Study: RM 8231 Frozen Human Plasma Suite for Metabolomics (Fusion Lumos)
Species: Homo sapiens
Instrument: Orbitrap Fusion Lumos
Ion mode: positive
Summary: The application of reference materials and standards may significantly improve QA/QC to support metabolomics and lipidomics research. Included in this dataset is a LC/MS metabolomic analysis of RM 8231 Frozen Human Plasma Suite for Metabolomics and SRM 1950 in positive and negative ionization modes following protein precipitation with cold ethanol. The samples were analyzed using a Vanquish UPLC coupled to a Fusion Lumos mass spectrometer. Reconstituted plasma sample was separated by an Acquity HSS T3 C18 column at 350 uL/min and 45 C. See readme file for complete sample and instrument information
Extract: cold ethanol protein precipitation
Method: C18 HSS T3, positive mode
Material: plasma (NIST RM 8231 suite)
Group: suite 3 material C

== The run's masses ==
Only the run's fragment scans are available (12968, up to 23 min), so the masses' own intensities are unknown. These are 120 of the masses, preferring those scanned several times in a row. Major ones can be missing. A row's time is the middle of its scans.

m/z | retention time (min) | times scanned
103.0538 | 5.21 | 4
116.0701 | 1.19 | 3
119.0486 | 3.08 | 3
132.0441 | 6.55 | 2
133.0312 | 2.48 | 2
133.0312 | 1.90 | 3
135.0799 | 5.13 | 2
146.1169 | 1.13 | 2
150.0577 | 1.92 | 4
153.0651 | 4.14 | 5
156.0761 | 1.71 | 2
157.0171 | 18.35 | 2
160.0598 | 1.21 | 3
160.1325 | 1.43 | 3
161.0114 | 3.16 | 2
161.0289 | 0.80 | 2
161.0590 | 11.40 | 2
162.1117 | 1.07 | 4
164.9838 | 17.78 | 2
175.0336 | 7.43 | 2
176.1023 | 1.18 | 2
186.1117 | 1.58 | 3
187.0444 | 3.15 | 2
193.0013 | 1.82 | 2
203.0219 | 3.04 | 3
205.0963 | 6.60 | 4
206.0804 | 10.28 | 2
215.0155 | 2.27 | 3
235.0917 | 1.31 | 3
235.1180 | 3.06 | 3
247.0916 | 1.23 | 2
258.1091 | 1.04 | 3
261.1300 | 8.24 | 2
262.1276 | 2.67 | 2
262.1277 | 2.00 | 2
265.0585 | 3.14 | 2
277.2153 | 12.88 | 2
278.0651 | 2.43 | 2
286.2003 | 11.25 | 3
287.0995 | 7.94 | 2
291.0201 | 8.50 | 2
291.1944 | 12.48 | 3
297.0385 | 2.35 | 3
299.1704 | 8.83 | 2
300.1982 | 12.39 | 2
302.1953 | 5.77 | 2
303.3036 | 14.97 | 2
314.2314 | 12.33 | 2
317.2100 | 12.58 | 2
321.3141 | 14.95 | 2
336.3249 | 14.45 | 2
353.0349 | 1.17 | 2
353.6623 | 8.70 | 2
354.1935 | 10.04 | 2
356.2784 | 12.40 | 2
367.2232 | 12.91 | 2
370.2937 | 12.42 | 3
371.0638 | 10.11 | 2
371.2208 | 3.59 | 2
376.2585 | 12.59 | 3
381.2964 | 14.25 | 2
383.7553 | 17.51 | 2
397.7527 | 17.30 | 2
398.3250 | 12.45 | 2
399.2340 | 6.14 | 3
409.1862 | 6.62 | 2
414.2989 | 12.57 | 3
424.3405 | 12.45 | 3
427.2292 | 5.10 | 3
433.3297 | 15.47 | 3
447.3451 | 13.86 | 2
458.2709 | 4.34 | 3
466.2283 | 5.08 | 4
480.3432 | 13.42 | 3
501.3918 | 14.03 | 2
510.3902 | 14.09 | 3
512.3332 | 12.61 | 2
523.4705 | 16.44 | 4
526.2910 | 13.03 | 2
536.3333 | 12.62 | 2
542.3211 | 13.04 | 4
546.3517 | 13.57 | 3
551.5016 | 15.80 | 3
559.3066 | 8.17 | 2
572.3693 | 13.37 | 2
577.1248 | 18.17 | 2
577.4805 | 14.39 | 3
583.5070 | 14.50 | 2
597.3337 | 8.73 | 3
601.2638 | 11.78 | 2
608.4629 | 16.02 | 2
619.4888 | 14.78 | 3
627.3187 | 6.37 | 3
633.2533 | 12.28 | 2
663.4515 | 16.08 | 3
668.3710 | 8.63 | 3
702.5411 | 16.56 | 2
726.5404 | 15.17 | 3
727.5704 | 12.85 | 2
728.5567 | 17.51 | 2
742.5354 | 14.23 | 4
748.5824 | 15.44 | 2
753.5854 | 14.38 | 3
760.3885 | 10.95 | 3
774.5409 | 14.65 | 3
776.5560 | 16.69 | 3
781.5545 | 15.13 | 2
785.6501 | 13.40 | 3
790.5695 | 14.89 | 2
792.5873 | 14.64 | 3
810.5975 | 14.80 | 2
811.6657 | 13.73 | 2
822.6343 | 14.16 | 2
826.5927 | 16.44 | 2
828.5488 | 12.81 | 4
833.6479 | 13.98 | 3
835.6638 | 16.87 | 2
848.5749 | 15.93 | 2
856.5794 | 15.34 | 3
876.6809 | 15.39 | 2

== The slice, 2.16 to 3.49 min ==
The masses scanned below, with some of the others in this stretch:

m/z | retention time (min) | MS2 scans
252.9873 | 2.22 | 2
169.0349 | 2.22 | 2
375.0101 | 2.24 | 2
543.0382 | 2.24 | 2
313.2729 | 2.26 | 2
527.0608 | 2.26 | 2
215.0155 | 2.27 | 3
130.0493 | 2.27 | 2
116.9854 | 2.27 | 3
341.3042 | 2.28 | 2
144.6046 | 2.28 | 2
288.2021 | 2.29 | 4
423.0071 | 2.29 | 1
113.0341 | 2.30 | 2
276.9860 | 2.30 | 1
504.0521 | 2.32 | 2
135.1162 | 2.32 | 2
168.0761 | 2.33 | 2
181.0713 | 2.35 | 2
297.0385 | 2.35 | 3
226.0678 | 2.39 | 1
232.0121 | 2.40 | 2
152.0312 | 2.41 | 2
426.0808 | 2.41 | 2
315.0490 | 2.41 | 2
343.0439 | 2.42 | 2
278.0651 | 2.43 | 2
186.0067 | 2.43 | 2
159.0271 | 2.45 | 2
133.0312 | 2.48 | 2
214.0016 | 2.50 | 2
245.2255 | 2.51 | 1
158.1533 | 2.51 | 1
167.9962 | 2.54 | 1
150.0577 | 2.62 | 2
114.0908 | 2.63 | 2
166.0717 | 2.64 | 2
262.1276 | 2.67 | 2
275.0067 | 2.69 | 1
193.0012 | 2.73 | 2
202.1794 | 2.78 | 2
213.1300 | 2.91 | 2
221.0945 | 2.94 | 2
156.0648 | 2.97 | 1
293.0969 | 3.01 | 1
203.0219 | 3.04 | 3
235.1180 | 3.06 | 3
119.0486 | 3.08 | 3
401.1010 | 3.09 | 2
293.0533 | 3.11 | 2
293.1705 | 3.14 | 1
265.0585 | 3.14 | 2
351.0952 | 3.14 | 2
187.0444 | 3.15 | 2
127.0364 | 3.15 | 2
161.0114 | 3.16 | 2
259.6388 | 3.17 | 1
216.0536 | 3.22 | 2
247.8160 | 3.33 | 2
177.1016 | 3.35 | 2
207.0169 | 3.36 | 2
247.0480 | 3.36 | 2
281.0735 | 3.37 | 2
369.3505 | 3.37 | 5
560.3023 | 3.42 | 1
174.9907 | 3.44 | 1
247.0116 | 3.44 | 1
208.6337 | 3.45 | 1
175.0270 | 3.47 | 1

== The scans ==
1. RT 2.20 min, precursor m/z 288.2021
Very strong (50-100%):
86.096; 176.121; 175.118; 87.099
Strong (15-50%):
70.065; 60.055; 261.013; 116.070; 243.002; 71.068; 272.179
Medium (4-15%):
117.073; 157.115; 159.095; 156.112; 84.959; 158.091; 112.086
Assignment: [M+H]+ of C12H25N5O3; a weak lead is isoleucylarginine, CCC(C)C(N)C(=O)NC(CCCN=C(N)N)C(=O)O or something close to it. (p = 0.51). Class: Carboxylic acids and derivatives.
Assigned peaks:
  70.065 C4H8N+
  86.096 C5H12N+
  112.086 C5H10N3+
  116.070 C5H10NO2+
  156.112 C7H14N3O+
  158.091 C6H12N3O2+
  175.118 C6H15N4O2+

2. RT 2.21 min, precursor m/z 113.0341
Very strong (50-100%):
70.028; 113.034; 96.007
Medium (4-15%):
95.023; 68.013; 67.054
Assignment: Tentatively Uracil, O=c1cc[nH]c(=O)[nH]1 (C4H4N2O2, [M+H]+). (p = 0.61). Class: Diazines.
Assigned peaks:
  68.013 C3H2NO+ (CH3NO lost)
  70.028 C3H4NO+ (HNCO lost)
  95.023 C4H3N2O+ (H2O lost)
  96.007 C4H2NO2+ (NH3 lost)
  113.034 C4H5N2O2+ precursor
Chance of each structure for C4H4N2O2 [M+H]+:
  Uracil, O=c1cc[nH]c(=O)[nH]1: 0.61
  something else: 0.39

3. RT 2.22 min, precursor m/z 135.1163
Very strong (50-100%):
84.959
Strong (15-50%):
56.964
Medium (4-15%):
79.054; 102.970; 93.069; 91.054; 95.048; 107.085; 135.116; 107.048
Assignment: Best ion formula, uncertain: C10H15+. Another ion of the same compound would help confirm this. Some main peaks are unassigned, so the spectrum may be mixed.

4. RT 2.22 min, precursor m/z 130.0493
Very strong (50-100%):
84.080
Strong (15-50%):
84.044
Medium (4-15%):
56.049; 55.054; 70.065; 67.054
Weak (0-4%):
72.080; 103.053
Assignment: Ion C5H8NO3+, likely [M+H]+ of C5H7NO3; structure open. Some main peaks are unassigned, so the spectrum may be mixed.

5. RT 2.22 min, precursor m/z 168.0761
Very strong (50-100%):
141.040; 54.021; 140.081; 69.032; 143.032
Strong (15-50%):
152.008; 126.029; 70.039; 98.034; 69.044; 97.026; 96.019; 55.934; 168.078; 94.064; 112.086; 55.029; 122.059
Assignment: Best ion formula, uncertain: C7H10N3O2+. This scan alone may not settle the call. (p = 0.73).
Assigned peaks:
  55.029 C2H3N2+
  69.044 C3H5N2+ (C4H5NO2 lost)
  94.064 C6H8N+ (CH2N2O2 lost)
  96.019 C3H2N3O+ (C4H8O lost)
  97.026 C3H3N3O+•
  98.034 C3H4N3O+ (C4H6O lost)
  112.086 C5H10N3+ (C2O2 lost)
  126.029 C4H4N3O2+ (C3H6 lost)
  140.081 C6H10N3O+ (CO lost)

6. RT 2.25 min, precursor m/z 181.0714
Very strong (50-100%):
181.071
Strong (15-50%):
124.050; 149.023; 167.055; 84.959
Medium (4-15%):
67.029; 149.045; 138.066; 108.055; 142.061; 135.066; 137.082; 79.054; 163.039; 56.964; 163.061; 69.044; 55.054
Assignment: Ion C7H9N4O2+, likely [M+H]+ of C7H8N4O2; structure open. (p = 0.73).
Assigned peaks:
  55.054 C4H7+
  67.029 C3H3N2+
  69.044 C3H5N2+
  108.055 C5H6N3+ (C2H3NO2 lost)
  124.050 C5H6N3O+ (C2H3NO lost)
  135.066 C6H7N4+ (CH2O2 lost)
  137.082 C6H9N4+ (CO2 lost)
  138.066 C6H8N3O+ (HNCO lost)
  142.061 C5H8N3O2+ (C2HN lost)
  149.045 C6H5N4O+ (CH4O lost)
  163.061 C7H7N4O+ (H2O lost)
  167.055 C6H7N4O2+ (CH2 lost)
  181.071 C7H9N4O2+ precursor
Chance of each structure for C7H8N4O2 [M+H]+:
  Paraxanthine, Cn1c(O)nc2ncn(C)c2c1=O: 0.22
  Theophylline, Cn1c(=O)c2[nH]cnc2n(C)c1=O: 0.15
  Theobromine, Cn1cnc2c1c(=O)[nH]c(=O)n2C: 0.05
  something else: 0.58

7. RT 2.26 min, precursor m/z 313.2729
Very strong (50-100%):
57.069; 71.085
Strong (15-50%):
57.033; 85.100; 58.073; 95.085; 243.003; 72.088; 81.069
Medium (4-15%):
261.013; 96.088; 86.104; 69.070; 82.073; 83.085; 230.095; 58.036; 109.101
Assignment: Likely the lipid MG 16:0 (C19H38O4, [M+H-H2O]+). (p = 0.89).
Assigned peaks:
  57.033 C3H5O+
  57.069 C4H9+
  69.070 C5H9+
  71.085 C5H11+
  81.069 C6H9+
  83.085 C6H11+
  85.100 C6H13+
  95.085 C7H11+
  109.101 C8H13+

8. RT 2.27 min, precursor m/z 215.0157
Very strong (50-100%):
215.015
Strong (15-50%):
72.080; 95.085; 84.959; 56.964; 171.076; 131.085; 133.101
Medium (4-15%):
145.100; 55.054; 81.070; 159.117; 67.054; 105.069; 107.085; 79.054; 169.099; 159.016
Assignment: Formula: undetermined. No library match.

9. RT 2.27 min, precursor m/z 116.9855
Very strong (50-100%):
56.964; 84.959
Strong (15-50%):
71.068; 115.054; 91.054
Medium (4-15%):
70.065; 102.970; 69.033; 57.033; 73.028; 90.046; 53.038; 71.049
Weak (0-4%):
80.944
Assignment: Reads as inorganic or metal-containing ion. (p = 0.80)

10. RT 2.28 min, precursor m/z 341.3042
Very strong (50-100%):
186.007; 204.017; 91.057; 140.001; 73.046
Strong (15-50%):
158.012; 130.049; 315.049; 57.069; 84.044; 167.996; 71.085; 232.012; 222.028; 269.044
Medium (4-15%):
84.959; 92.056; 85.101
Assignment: Composition C21H41O3+; not identified further. This scan alone may not settle the call. Some main peaks are unassigned, so the spectrum may be mixed.

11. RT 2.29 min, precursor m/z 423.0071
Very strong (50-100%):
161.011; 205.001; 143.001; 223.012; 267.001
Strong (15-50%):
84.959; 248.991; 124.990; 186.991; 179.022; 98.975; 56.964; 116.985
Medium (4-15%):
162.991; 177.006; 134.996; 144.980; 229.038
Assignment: Reads as metal adduct ion. (p = 0.62)

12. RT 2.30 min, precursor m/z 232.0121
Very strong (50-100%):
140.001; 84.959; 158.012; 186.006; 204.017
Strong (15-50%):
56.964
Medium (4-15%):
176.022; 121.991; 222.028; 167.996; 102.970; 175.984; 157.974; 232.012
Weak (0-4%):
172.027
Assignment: Likely calcium adduct ion: CaC6H10NO6+. (p = 0.95)

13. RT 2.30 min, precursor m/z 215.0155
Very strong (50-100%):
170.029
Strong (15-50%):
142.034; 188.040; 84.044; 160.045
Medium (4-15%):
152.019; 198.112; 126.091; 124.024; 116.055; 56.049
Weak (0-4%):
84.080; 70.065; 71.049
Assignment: Best ion formula, uncertain: C6H8NaO7+. The call may need more than this one scan. Some main peaks are unassigned, so the spectrum may be mixed.

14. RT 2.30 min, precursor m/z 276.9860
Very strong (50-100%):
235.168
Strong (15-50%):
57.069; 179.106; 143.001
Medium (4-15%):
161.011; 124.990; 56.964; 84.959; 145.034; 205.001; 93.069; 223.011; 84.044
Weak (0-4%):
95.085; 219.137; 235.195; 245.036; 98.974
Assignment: Likely calcium adduct ion: CaC7H9O9+. This scan alone may not settle the call. (p = 0.79)

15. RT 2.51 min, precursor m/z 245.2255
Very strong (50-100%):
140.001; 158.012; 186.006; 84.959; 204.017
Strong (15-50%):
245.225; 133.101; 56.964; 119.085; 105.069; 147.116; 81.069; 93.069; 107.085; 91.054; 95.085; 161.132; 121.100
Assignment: Small ions: 161.132 C12H17+, 147.116 C11H15+, 133.101 C10H13+, 121.100 C9H13+, 119.085 C9H11+, 107.085 C8H11+, 105.069 C8H9+, 95.085 C7H11+, 93.069 C7H9+, 91.054 C7H7+, 81.069 C6H9+. Formula: undetermined. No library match.

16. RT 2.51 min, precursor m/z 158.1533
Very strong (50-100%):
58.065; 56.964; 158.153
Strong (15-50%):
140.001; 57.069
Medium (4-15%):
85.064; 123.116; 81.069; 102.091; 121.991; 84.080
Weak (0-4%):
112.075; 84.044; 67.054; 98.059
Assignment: Tentatively 2,2,6,6-Tetramethyl-4-piperidinol, CC1(C)CC(O)CC(C)(C)N1 (C9H19NO, [M+H]+). (p = 0.56).
Assigned peaks:
  57.069 C4H9+
  58.065 C3H8N+
  81.069 C6H9+
  84.080 C5H10N+ (C4H10O lost)
  85.064 C5H9O+ (C4H11N lost)
  102.091 C5H12NO+ (C4H8 lost)
  123.116 C9H15+ (H2O + NH3 lost)
  158.153 C9H20NO+ precursor
Chance of each structure for C9H19NO [M+H]+:
  2,2,6,6-Tetramethyl-4-piperidinol, CC1(C)CC(O)CC(C)(C)N1: 0.56
  6-ethyl-2,2-dimethylpiperidin-4-ol, CCC1CC(O)CC(C)(C)N1: 0.05
  something else: 0.39

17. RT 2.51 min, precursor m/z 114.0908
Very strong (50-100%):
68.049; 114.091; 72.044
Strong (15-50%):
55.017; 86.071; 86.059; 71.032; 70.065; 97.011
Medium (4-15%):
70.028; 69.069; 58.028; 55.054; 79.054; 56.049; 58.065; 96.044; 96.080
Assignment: Ion C6H12NO+, likely [M+H]+ of C6H11NO; structure open. (p = 0.71).
Assigned peaks:
  55.017 C3H3O+ (C3H9N lost)
  55.054 C4H7+ (C2H5NO lost)
  56.049 C3H6N+ (C3H6O lost)
  58.028 C2H4NO+ (C4H8 lost)
  58.065 C3H8N+ (C3H4O lost)
  68.049 C4H6N+ (C2H6O lost)
  69.069 C5H9+ (CH3NO lost)
  70.028 C3H4NO+ (C3H8 lost)
  70.065 C4H8N+ (C2H4O lost)
  72.044 C3H6NO+ (C3H6 lost)
  79.054 C6H7+ (H2O + NH3 lost)
  86.059 C4H8NO+ (C2H4 lost)
  96.080 C6H10N+ (H2O lost)
  114.091 C6H12NO+ precursor
Chance of each structure for C6H11NO [M+H]+:
  Caprolactam, OC1=NCCCCC1: 0.16
  2-imino-4-methylpentanal, CC(C)CC(=N)C=O: 0.05
  2-iminohexanal, CCCCC(=N)C=O: 0.05
  something else: 0.74

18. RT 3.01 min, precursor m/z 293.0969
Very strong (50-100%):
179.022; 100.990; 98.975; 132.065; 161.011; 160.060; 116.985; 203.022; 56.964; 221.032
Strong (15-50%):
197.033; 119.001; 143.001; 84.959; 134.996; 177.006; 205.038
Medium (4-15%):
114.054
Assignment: Best ion formula, uncertain: C10H17N2O8+.

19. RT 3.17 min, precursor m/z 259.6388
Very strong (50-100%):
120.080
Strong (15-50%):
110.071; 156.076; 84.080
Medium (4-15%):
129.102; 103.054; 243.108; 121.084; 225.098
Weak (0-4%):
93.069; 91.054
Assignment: Formula: undetermined. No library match.

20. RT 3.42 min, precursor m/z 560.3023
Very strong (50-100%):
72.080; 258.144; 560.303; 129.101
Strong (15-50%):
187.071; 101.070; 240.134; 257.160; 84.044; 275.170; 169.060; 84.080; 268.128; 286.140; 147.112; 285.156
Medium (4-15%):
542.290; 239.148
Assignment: Losses from the precursor: H2O to 542.290. Small ions: 169.060 C7H9N2O3+, 147.112 C6H15N2O2+, 129.101 C6H13N2O+, 101.070 C4H9N2O+, 84.080 C5H10N+, 84.044 C4H6NO+, 72.080 C4H10N+. Formula: undetermined. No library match.

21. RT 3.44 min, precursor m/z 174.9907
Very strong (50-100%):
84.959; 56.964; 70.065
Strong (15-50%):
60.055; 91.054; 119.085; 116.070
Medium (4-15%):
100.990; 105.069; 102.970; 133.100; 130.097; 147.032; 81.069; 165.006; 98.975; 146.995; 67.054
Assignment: Likely calcium adduct ion: CaC4H7O5+. This scan alone may not settle the call. (p = 0.91)

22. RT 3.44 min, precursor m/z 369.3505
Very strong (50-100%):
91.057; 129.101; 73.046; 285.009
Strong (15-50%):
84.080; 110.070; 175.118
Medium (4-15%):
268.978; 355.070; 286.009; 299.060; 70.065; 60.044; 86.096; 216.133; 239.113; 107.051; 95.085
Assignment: Small ions: 129.101 C6H13N2O+, 110.070 C5H8N3+, 86.096 C5H12N+, 84.080 C5H10N+, 70.065 C4H8N+, 60.044 C2H6NO+. Formula: undetermined. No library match.

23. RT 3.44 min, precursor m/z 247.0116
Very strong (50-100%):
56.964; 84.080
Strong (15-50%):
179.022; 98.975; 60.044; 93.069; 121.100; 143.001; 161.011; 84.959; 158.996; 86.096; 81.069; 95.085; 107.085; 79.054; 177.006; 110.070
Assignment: Likely calcium adduct ion: CaC7H11O7+. (p = 0.50)

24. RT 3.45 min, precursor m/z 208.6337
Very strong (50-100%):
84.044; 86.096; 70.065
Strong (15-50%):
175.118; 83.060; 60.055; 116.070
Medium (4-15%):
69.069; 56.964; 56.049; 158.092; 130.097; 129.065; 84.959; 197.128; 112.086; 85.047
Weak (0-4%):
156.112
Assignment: Formula: undetermined. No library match.

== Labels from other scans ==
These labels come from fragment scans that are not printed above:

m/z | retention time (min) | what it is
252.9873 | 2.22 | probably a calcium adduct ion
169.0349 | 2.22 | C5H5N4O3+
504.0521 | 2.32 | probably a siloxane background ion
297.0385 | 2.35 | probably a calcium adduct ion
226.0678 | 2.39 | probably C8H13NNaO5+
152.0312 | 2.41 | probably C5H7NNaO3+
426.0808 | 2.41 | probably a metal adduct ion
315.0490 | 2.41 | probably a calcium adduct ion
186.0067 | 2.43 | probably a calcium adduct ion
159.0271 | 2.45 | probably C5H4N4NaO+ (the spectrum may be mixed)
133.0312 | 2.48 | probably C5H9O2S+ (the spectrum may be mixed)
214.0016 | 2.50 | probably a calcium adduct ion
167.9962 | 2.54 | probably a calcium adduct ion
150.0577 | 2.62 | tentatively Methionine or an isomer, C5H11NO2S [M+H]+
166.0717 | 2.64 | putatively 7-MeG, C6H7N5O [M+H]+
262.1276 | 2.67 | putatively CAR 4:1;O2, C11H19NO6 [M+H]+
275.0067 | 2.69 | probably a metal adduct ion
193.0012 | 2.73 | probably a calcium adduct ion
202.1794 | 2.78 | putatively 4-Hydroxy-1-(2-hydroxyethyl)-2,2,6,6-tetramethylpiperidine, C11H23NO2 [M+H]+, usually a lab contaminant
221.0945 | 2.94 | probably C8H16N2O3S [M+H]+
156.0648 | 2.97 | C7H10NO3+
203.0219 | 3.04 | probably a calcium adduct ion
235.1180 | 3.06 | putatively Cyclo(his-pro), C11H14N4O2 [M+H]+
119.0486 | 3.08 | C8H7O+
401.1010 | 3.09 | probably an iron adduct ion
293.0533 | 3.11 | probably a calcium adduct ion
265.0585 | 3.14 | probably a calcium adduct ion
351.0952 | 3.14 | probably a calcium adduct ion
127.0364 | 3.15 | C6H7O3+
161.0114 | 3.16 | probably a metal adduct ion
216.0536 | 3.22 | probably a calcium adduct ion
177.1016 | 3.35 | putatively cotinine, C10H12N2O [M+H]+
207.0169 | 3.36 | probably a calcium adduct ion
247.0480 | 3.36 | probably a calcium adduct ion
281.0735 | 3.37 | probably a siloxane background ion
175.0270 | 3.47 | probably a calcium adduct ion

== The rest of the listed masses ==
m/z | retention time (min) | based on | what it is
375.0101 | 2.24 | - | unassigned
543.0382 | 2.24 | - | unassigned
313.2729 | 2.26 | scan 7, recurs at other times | likely MG 16:0, C19H38O4 [M+H-H2O]+ (perhaps background, or a peak's tail)
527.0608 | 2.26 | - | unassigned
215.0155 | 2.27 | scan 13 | tentatively C6H8NaO7+ (the spectrum may be mixed)
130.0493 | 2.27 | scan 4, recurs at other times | probably C5H7NO3 [M+H]+ (the spectrum may be mixed) (perhaps background, or a peak's tail)
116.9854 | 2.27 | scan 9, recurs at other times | probably an inorganic or metal-containing ion (perhaps background, or a peak's tail)
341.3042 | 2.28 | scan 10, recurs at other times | probably C21H41O3+ (the spectrum may be mixed) (perhaps background, or a peak's tail)
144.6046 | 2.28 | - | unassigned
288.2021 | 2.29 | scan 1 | tentatively isoleucylarginine or an isomer, C12H25N5O3 [M+H]+
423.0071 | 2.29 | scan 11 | probably a metal adduct ion
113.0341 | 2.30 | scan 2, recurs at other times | tentatively Uracil, C4H4N2O2 [M+H]+ (perhaps background, or a peak's tail)
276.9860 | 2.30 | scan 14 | probably a calcium adduct ion
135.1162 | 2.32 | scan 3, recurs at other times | tentatively C10H15+ (the spectrum may be mixed) (perhaps background, or a peak's tail)
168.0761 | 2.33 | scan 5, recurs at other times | tentatively C7H10N3O2+ (perhaps background, or a peak's tail)
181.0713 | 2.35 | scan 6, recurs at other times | probably C7H8N4O2 [M+H]+ (perhaps background, or a peak's tail)
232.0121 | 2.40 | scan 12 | probably a calcium adduct ion
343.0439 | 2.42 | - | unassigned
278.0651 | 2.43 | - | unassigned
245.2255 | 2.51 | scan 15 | unassigned
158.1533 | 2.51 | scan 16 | tentatively 2,2,6,6-Tetramethyl-4-piperidinol, C9H19NO [M+H]+, usually a lab contaminant
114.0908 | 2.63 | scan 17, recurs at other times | probably C6H11NO [M+H]+ (perhaps background, or a peak's tail)
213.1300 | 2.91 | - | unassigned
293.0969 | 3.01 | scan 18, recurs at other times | tentatively C10H17N2O8+ (perhaps background, or a peak's tail)
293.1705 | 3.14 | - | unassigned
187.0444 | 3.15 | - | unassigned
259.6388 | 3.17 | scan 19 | unassigned
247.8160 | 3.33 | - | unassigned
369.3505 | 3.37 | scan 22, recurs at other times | unassigned (perhaps background, or a peak's tail)
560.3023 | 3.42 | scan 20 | unassigned
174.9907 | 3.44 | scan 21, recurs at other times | probably a calcium adduct ion (perhaps background, or a peak's tail)
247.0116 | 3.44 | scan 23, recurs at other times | probably a calcium adduct ion (perhaps background, or a peak's tail)
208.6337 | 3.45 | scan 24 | unassigned